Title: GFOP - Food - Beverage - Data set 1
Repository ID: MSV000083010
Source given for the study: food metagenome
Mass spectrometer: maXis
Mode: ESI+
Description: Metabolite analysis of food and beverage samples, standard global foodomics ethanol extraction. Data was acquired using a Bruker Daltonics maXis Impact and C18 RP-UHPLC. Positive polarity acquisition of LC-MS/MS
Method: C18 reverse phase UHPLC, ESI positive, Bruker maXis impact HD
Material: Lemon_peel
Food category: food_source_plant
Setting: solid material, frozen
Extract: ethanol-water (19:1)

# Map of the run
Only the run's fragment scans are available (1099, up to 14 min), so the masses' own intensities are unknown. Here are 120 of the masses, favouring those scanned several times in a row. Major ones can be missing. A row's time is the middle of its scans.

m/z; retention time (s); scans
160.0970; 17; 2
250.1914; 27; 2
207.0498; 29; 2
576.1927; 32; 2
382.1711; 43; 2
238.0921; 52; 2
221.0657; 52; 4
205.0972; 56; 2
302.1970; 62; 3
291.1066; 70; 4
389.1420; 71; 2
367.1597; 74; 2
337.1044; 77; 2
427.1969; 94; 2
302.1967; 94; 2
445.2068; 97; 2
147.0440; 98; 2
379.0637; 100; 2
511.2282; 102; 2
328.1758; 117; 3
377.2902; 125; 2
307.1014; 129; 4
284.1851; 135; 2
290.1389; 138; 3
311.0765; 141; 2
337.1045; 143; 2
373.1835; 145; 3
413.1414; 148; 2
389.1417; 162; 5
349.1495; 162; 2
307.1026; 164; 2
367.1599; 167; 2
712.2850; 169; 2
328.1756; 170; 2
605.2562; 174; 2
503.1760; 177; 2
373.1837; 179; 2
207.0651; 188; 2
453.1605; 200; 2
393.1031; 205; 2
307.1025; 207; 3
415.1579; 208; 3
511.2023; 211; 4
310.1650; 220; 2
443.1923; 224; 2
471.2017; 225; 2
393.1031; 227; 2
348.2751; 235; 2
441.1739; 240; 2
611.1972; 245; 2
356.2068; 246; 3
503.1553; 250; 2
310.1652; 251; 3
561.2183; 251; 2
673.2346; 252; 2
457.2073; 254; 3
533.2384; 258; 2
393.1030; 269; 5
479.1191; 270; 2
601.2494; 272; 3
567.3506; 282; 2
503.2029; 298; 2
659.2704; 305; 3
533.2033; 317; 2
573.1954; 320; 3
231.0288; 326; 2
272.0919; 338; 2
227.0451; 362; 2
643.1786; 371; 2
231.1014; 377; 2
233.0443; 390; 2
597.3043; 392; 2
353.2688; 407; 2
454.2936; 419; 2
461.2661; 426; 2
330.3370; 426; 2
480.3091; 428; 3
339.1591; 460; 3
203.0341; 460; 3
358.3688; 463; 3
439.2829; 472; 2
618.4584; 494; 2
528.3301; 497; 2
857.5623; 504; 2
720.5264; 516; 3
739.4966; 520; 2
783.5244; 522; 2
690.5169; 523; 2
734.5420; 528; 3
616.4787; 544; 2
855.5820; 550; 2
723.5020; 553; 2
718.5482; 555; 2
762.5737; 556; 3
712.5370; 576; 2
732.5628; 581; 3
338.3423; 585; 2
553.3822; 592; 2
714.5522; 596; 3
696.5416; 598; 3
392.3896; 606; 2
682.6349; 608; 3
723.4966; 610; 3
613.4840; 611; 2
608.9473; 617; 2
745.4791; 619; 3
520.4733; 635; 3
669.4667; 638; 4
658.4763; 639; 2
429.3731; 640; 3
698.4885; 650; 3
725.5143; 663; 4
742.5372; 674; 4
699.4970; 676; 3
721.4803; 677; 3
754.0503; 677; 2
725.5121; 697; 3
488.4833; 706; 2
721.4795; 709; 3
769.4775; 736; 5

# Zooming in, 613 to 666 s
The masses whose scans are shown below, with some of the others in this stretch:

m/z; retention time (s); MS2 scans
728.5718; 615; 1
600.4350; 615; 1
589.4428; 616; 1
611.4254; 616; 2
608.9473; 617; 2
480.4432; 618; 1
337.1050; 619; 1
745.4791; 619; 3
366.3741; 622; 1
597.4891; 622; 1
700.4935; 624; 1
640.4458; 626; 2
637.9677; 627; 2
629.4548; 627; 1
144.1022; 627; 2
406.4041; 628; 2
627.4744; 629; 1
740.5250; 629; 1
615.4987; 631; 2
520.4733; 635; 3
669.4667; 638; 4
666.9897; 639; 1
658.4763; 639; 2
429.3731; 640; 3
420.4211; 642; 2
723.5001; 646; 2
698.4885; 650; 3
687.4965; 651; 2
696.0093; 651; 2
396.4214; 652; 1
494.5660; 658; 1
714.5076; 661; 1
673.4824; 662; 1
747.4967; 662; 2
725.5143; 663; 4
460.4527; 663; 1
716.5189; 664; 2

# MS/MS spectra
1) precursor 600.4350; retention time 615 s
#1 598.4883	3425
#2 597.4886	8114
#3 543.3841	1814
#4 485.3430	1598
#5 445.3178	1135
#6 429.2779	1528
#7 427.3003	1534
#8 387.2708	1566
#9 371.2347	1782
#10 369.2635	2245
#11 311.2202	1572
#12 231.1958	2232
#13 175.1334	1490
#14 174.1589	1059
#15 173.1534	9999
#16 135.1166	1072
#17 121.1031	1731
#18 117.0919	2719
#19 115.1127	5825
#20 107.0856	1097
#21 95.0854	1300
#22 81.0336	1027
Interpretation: Fragments with one fitting formula: 135.1166 C10H15+, 107.0856 C8H11+, 95.0854 C7H11+, 81.0336 C5H5O+.

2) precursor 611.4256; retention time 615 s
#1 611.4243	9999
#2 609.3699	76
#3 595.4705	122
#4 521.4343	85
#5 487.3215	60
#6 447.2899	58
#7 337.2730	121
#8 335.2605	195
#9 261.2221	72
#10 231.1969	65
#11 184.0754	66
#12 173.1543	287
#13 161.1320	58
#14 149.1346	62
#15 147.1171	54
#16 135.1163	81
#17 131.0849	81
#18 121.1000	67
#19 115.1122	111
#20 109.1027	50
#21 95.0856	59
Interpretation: Fragments with one fitting formula: 173.1543 C10H21O2+, 161.1320 C12H17+, 147.1171 C11H15+, 135.1163 C10H15+, 115.1122 C7H15O+, 95.0856 C7H11+.

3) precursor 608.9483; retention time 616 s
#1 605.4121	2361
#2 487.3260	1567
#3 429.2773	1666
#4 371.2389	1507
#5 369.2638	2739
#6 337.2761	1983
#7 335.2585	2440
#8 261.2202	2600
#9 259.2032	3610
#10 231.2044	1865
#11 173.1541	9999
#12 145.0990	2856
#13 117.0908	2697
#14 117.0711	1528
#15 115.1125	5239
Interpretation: Fragments with one fitting formula: 173.1541 C10H21O2+, 117.0908 C6H13O2+.

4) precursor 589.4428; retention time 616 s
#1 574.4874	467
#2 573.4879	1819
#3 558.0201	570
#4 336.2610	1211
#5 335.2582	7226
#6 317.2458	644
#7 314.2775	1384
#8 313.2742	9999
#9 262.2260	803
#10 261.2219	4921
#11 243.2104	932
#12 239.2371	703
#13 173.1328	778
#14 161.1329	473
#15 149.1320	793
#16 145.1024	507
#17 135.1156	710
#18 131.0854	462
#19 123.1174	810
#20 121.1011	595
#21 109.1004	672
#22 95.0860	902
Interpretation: Fragments with one fitting formula: 173.1328 C13H17+, 149.1320 C11H17+, 123.1174 C9H15+, 121.1011 C9H13+, 95.0860 C7H11+.

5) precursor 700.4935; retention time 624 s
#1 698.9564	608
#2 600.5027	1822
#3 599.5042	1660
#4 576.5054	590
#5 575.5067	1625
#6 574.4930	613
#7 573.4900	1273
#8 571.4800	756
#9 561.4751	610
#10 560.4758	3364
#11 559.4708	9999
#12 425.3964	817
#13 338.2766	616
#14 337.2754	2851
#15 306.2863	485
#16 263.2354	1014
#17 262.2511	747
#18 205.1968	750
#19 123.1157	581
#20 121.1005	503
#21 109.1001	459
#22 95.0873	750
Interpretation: Lipid: PE 33:3 (C38H70NO8P, [M+H]+). Sum composition; the individual chains are not resolved.
Fragment ions:
m/z 121.1005 C9H13+
m/z 337.2754 C21H37O3+
m/z 559.4708 C36H63O4+
m/z 573.4900 C37H65O4+

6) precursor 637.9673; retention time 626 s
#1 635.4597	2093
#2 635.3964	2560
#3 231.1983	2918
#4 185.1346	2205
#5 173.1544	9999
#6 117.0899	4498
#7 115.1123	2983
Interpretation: Fragments with one fitting formula: 173.1544 C10H21O2+, 115.1123 C7H15O+.

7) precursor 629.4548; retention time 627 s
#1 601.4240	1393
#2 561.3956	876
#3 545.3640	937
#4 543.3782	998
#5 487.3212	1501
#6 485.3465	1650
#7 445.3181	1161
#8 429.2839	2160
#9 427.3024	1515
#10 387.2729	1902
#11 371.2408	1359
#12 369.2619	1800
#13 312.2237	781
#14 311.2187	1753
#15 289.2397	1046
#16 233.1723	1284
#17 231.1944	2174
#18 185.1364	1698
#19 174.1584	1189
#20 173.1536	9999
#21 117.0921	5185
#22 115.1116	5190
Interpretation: Neutral losses: C2H4 to 601.4240. Fragments with one fitting formula: 173.1536 C10H21O2+, 115.1116 C7H15O+.

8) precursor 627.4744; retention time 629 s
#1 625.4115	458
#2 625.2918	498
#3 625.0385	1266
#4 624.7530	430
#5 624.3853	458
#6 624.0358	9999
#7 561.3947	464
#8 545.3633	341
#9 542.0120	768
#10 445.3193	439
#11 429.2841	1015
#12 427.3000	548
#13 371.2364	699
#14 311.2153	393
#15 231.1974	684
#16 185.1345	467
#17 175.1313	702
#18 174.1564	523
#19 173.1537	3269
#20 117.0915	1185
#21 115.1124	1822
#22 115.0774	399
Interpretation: Fragments with one fitting formula: 173.1537 C10H21O2+, 117.0915 C6H13O2+, 115.1124 C7H15O+.

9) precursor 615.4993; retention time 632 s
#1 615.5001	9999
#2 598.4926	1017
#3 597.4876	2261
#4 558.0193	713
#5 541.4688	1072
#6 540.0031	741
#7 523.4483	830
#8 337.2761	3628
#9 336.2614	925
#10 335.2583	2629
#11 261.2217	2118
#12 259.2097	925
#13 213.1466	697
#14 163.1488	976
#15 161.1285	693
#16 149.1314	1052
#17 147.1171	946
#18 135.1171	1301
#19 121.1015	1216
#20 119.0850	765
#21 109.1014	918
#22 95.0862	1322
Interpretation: The ion is C39H67O5+.

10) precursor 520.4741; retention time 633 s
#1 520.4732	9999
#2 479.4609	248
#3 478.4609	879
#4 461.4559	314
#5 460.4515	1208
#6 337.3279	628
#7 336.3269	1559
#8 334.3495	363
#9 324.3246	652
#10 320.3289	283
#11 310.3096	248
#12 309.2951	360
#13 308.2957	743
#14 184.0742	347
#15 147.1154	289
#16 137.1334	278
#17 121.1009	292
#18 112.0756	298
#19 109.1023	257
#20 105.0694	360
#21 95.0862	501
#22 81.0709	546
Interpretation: Tentative composition C33H62NO3+. This scan alone may not settle the call. (p = 0.78).
Fragment ions:
m/z 81.0709 C6H9+
m/z 95.0862 C7H11+
m/z 105.0694 C8H9+
m/z 112.0756 C6H10NO+
m/z 121.1009 C9H13+
m/z 137.1334 C10H17+
m/z 308.2957 C20H38NO+
m/z 310.3096 C20H40NO+
m/z 336.3269 C22H42NO+
m/z 460.4515 C31H58NO+ loss of C2H4O2
m/z 478.4609 C31H60NO2+ loss of C2H2O
m/z 520.4732 C33H62NO3+ precursor

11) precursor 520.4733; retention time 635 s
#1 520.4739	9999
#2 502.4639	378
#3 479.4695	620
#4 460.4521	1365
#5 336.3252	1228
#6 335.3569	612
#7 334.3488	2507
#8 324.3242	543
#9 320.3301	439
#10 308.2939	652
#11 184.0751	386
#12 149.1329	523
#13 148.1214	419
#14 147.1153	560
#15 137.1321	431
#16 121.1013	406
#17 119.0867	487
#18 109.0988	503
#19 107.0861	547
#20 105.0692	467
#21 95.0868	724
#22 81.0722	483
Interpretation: Tentative composition C33H62NO3+.

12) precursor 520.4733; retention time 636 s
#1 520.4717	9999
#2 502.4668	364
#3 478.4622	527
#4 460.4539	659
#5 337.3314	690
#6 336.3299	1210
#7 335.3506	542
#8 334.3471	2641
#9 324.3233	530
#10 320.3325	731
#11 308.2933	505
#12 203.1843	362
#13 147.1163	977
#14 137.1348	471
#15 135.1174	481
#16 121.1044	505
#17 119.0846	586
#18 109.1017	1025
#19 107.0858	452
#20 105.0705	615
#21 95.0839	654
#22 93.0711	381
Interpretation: Tentative composition C33H62NO3+. (p = 0.80).
Fragment ions:
m/z 105.0705 C8H9+
m/z 107.0858 C8H11+
m/z 109.1017 C8H13+
m/z 135.1174 C10H15+
m/z 147.1163 C11H15+
m/z 320.3325 C22H42N+
m/z 334.3471 C23H44N+
m/z 478.4622 C31H60NO2+ loss of C2H2O
m/z 520.4717 C33H62NO3+ precursor

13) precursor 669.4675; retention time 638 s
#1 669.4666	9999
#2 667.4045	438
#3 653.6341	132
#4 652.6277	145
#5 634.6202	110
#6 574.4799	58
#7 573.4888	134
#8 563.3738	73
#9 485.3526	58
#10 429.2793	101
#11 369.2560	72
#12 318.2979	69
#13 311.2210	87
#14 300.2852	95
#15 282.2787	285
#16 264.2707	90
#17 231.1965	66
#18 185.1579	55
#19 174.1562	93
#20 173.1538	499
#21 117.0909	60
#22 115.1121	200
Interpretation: Fragments with one fitting formula: 173.1538 C10H21O2+, 117.0909 C6H13O2+, 115.1121 C7H15O+.

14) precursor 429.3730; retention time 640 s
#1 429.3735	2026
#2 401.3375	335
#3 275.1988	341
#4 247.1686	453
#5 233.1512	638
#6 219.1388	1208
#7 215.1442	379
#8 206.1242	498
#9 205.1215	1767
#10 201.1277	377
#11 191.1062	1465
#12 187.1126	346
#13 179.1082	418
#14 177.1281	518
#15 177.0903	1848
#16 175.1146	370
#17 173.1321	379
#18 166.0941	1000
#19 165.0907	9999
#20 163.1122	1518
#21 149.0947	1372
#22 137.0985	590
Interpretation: Ion C29H49O2+, likely [M+H]+ of C29H48O2; structure open. (p = 0.72). Class: Prenol lipids.
Fragment ions:
m/z 163.1122 C11H15O+
m/z 165.0907 C10H13O2+
m/z 177.0903 C11H13O2+
m/z 177.1281 C12H17O+
m/z 191.1062 C12H15O2+
m/z 219.1388 C14H19O2+
m/z 247.1686 C16H23O2+
m/z 429.3735 C29H49O2+ precursor

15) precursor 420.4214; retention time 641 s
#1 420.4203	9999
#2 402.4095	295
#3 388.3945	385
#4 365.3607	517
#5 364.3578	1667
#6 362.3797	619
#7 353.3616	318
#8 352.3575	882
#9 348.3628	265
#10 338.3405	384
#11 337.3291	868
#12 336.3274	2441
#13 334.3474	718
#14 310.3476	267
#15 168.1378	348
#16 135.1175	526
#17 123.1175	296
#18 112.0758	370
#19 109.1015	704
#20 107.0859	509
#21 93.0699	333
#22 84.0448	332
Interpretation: Neutral losses: CH4O to 388.3945, C4H8 to 364.3578. Tentative formulas, best first: C28H54NO+ 0.87. Top candidate: [M+H]+ of C28H53NO. Assuming C28H54NO+: fragments: 402.4095 C28H52N+, 388.3945 C27H50N+, 364.3578 C24H46NO+, 362.3797 C25H48N+, 352.3575 C23H46NO+, 348.3628 C24H46N+, 336.3274 C22H42NO+, 334.3474 C23H44N+, 310.3476 C21H44N+, 168.1378 C10H18NO+, 135.1175 C10H15+, 123.1175 C9H15+, 112.0758 C6H10NO+, 109.1015 C8H13+, 107.0859 C8H11+, 93.0699 C7H9+, 84.0448 C4H6NO+.

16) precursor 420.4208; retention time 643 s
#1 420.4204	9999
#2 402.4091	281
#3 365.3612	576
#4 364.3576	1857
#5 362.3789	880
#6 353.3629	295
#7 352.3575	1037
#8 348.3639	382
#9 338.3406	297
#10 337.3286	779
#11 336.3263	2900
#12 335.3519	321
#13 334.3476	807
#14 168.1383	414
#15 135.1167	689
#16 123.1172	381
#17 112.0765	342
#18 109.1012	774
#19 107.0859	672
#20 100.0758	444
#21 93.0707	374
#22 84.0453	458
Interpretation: Level 4: C28H53NO | [M+H]+.
Fragment ions:
m/z 84.0453 C4H6NO+
m/z 93.0707 C7H9+
m/z 100.0758 C5H10NO+
m/z 107.0859 C8H11+
m/z 109.1012 C8H13+
m/z 112.0765 C6H10NO+
m/z 123.1172 C9H15+
m/z 135.1167 C10H15+
m/z 168.1383 C10H18NO+
m/z 334.3476 C23H44N+ loss of C5H10O
m/z 336.3263 C22H42NO+ loss of C6H12
m/z 348.3639 C24H46N+ loss of C4H8O
m/z 352.3575 C23H46NO+ loss of C5H8
m/z 362.3789 C25H48N+ loss of C3H6O
m/z 364.3576 C24H46NO+ loss of C4H8
m/z 402.4091 C28H52N+ loss of H2O
m/z 420.4204 C28H54NO+ precursor

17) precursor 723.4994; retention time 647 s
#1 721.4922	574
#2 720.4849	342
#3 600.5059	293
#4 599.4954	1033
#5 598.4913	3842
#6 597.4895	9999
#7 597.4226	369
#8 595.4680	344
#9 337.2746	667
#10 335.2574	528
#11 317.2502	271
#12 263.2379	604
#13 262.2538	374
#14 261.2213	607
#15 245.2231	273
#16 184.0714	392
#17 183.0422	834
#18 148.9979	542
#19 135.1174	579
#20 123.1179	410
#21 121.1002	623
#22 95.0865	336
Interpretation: Ion C41H72O8P+, likely [M+H]+ of C41H71O8P; structure open. (p = 0.98).
Fragment ions:
m/z 123.1179 C9H15+
m/z 135.1174 C10H15+
m/z 183.0422 C5H12O5P+
m/z 261.2213 C18H29O+
m/z 263.2379 C18H31O+
m/z 335.2574 C21H35O3+
m/z 337.2746 C21H37O3+
m/z 597.4895 C39H65O4+

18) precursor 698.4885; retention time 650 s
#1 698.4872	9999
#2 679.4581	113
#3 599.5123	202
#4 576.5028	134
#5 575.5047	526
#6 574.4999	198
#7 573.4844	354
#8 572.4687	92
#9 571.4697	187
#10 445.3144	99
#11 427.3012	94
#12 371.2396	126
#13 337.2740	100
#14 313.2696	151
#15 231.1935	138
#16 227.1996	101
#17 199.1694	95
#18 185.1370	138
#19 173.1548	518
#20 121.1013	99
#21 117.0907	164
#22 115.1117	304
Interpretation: Fragments with one fitting formula: 121.1013 C9H13+, 115.1117 C7H15O+.

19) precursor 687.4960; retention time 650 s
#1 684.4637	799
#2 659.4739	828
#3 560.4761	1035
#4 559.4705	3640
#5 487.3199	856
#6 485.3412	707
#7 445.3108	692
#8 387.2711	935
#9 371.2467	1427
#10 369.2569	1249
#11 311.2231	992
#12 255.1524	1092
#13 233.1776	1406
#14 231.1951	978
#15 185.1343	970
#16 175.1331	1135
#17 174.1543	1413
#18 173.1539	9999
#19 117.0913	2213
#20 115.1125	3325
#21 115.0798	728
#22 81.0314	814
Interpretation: Fragments with one fitting formula: 173.1539 C10H21O2+, 117.0913 C6H13O2+.

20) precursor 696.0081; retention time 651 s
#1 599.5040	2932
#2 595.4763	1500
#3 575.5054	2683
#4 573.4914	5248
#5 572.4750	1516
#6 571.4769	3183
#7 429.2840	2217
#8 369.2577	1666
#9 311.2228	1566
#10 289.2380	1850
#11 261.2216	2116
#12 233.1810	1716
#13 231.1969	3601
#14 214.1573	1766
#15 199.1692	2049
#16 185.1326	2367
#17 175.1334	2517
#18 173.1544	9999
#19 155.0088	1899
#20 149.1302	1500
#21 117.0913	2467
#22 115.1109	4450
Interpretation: Fragments with one fitting formula: 173.1544 C10H21O2+, 117.0913 C6H13O2+.

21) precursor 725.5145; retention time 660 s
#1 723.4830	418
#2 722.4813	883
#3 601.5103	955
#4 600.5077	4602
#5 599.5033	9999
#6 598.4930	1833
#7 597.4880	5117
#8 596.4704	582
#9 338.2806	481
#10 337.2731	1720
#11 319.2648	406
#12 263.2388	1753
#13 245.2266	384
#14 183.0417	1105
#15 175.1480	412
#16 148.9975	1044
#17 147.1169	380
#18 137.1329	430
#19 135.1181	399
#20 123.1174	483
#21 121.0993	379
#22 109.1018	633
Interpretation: Ion C41H74O8P+, likely [M+H]+ of C41H73O8P; structure open. (p = 0.97).
Fragment ions:
m/z 109.1018 C8H13+
m/z 123.1174 C9H15+
m/z 137.1329 C10H17+
m/z 175.1480 C13H19+
m/z 183.0417 C5H12O5P+
m/z 337.2731 C21H37O3+
m/z 599.5033 C39H67O4+

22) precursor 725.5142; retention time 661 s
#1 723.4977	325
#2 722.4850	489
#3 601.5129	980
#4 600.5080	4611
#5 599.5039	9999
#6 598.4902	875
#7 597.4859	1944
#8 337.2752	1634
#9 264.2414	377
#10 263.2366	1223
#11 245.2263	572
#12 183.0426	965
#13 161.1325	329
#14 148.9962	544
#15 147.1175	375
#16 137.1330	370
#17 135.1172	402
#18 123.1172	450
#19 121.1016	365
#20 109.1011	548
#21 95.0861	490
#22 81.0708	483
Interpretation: Ion C41H74O8P+, likely [M+H]+ of C41H73O8P; structure open. (p = 0.98).
Fragment ions:
m/z 81.0708 C6H9+
m/z 95.0861 C7H11+
m/z 109.1011 C8H13+
m/z 123.1172 C9H15+
m/z 135.1172 C10H15+
m/z 183.0426 C5H12O5P+
m/z 245.2263 C18H29+
m/z 263.2366 C18H31O+
m/z 337.2752 C21H37O3+
m/z 599.5039 C39H67O4+

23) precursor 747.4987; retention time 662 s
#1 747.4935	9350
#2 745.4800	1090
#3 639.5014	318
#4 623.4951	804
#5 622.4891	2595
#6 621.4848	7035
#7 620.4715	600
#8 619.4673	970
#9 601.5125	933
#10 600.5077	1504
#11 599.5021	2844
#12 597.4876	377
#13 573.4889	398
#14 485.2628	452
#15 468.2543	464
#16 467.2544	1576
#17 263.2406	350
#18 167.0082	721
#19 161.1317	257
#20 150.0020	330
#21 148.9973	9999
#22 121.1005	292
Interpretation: Elutes with scan 21, and together they fit one molecule, C41H73O8P, as [M+H]+ there and [M+Na]+ here. Tentatively CCCCCC=CCC=CCCCCCCCC(=O)OCC(COP(=O)(O)OCC)OC(=O)CCCCCCCC=CCC=CCCCCC or a related isomer (C41H73O8P, [M+Na]+). (p = 0.52).
Fragment ions:
m/z 148.9973 C2H7NaO4P+
m/z 167.0082 C2H9NaO5P+
m/z 485.2628 C23H43NaO7P+
m/z 747.4935 C41H73NaO8P+ precursor

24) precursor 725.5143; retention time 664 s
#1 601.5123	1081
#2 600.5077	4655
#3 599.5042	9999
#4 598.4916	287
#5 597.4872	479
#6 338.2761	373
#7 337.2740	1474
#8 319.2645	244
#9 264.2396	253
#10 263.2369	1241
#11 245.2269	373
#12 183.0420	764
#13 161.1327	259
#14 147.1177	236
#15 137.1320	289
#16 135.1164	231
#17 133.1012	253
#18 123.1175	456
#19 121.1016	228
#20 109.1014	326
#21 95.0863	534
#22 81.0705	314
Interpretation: Elutes with scan 23, and the two masses fit one molecule, C41H73O8P, as [M+Na]+ there and [M+H]+ here. The ion is then C41H74O8P+.
Fragment ions:
m/z 95.0863 C7H11+
m/z 123.1175 C9H15+
m/z 183.0420 C5H12O5P+
m/z 263.2369 C18H31O+
m/z 337.2740 C21H37O3+
m/z 599.5042 C39H67O4+

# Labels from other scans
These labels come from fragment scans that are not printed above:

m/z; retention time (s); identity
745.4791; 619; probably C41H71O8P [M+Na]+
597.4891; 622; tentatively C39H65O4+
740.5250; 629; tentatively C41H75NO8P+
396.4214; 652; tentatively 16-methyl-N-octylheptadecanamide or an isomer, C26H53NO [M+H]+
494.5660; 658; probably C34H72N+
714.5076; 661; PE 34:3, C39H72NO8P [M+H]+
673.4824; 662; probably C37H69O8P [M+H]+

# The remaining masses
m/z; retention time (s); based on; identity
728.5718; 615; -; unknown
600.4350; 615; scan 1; unknown
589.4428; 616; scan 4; unknown
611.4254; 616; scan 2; unknown
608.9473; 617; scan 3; unknown
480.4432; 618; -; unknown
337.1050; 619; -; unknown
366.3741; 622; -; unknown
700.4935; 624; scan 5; PE 33:3, C38H70NO8P [M+H]+
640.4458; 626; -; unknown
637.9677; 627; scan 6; unknown
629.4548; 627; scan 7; unknown
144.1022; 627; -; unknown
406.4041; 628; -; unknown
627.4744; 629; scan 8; unknown
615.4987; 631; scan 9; probably C39H67O5+
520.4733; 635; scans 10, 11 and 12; tentatively C33H62NO3+
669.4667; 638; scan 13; unknown
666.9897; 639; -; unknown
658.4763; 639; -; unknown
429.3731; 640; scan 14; probably C29H48O2 [M+H]+
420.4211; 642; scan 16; probably C28H53NO [M+H]+
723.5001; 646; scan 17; probably C41H71O8P [M+H]+
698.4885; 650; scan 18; unknown
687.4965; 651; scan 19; unknown
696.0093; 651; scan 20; unknown
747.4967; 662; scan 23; tentatively CCCCCC=CCC=CCCCCCCCC(=O)OCC(COP(=O)(O)OCC)OC(=O)CCCCCCCC=CCC=CCCCCC or an isomer, C41H73O8P [M+Na]+
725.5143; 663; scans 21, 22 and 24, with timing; probably [M+H]+ of the molecule that gives 747.4967 (C41H73O8P)
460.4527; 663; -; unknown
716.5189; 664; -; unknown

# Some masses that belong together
- At 662 s, 2 masses probably come from one molecule, tentatively CCCCCC=CCC=CCCCCCCCC(=O)OCC(COP(=O)(O)OCC)OC(=O)CCCCCCCC=CCC=CCCCCC or an isomer (C41H73O8P): 747.4967 [M+Na]+ and 725.5143 [M+H]+.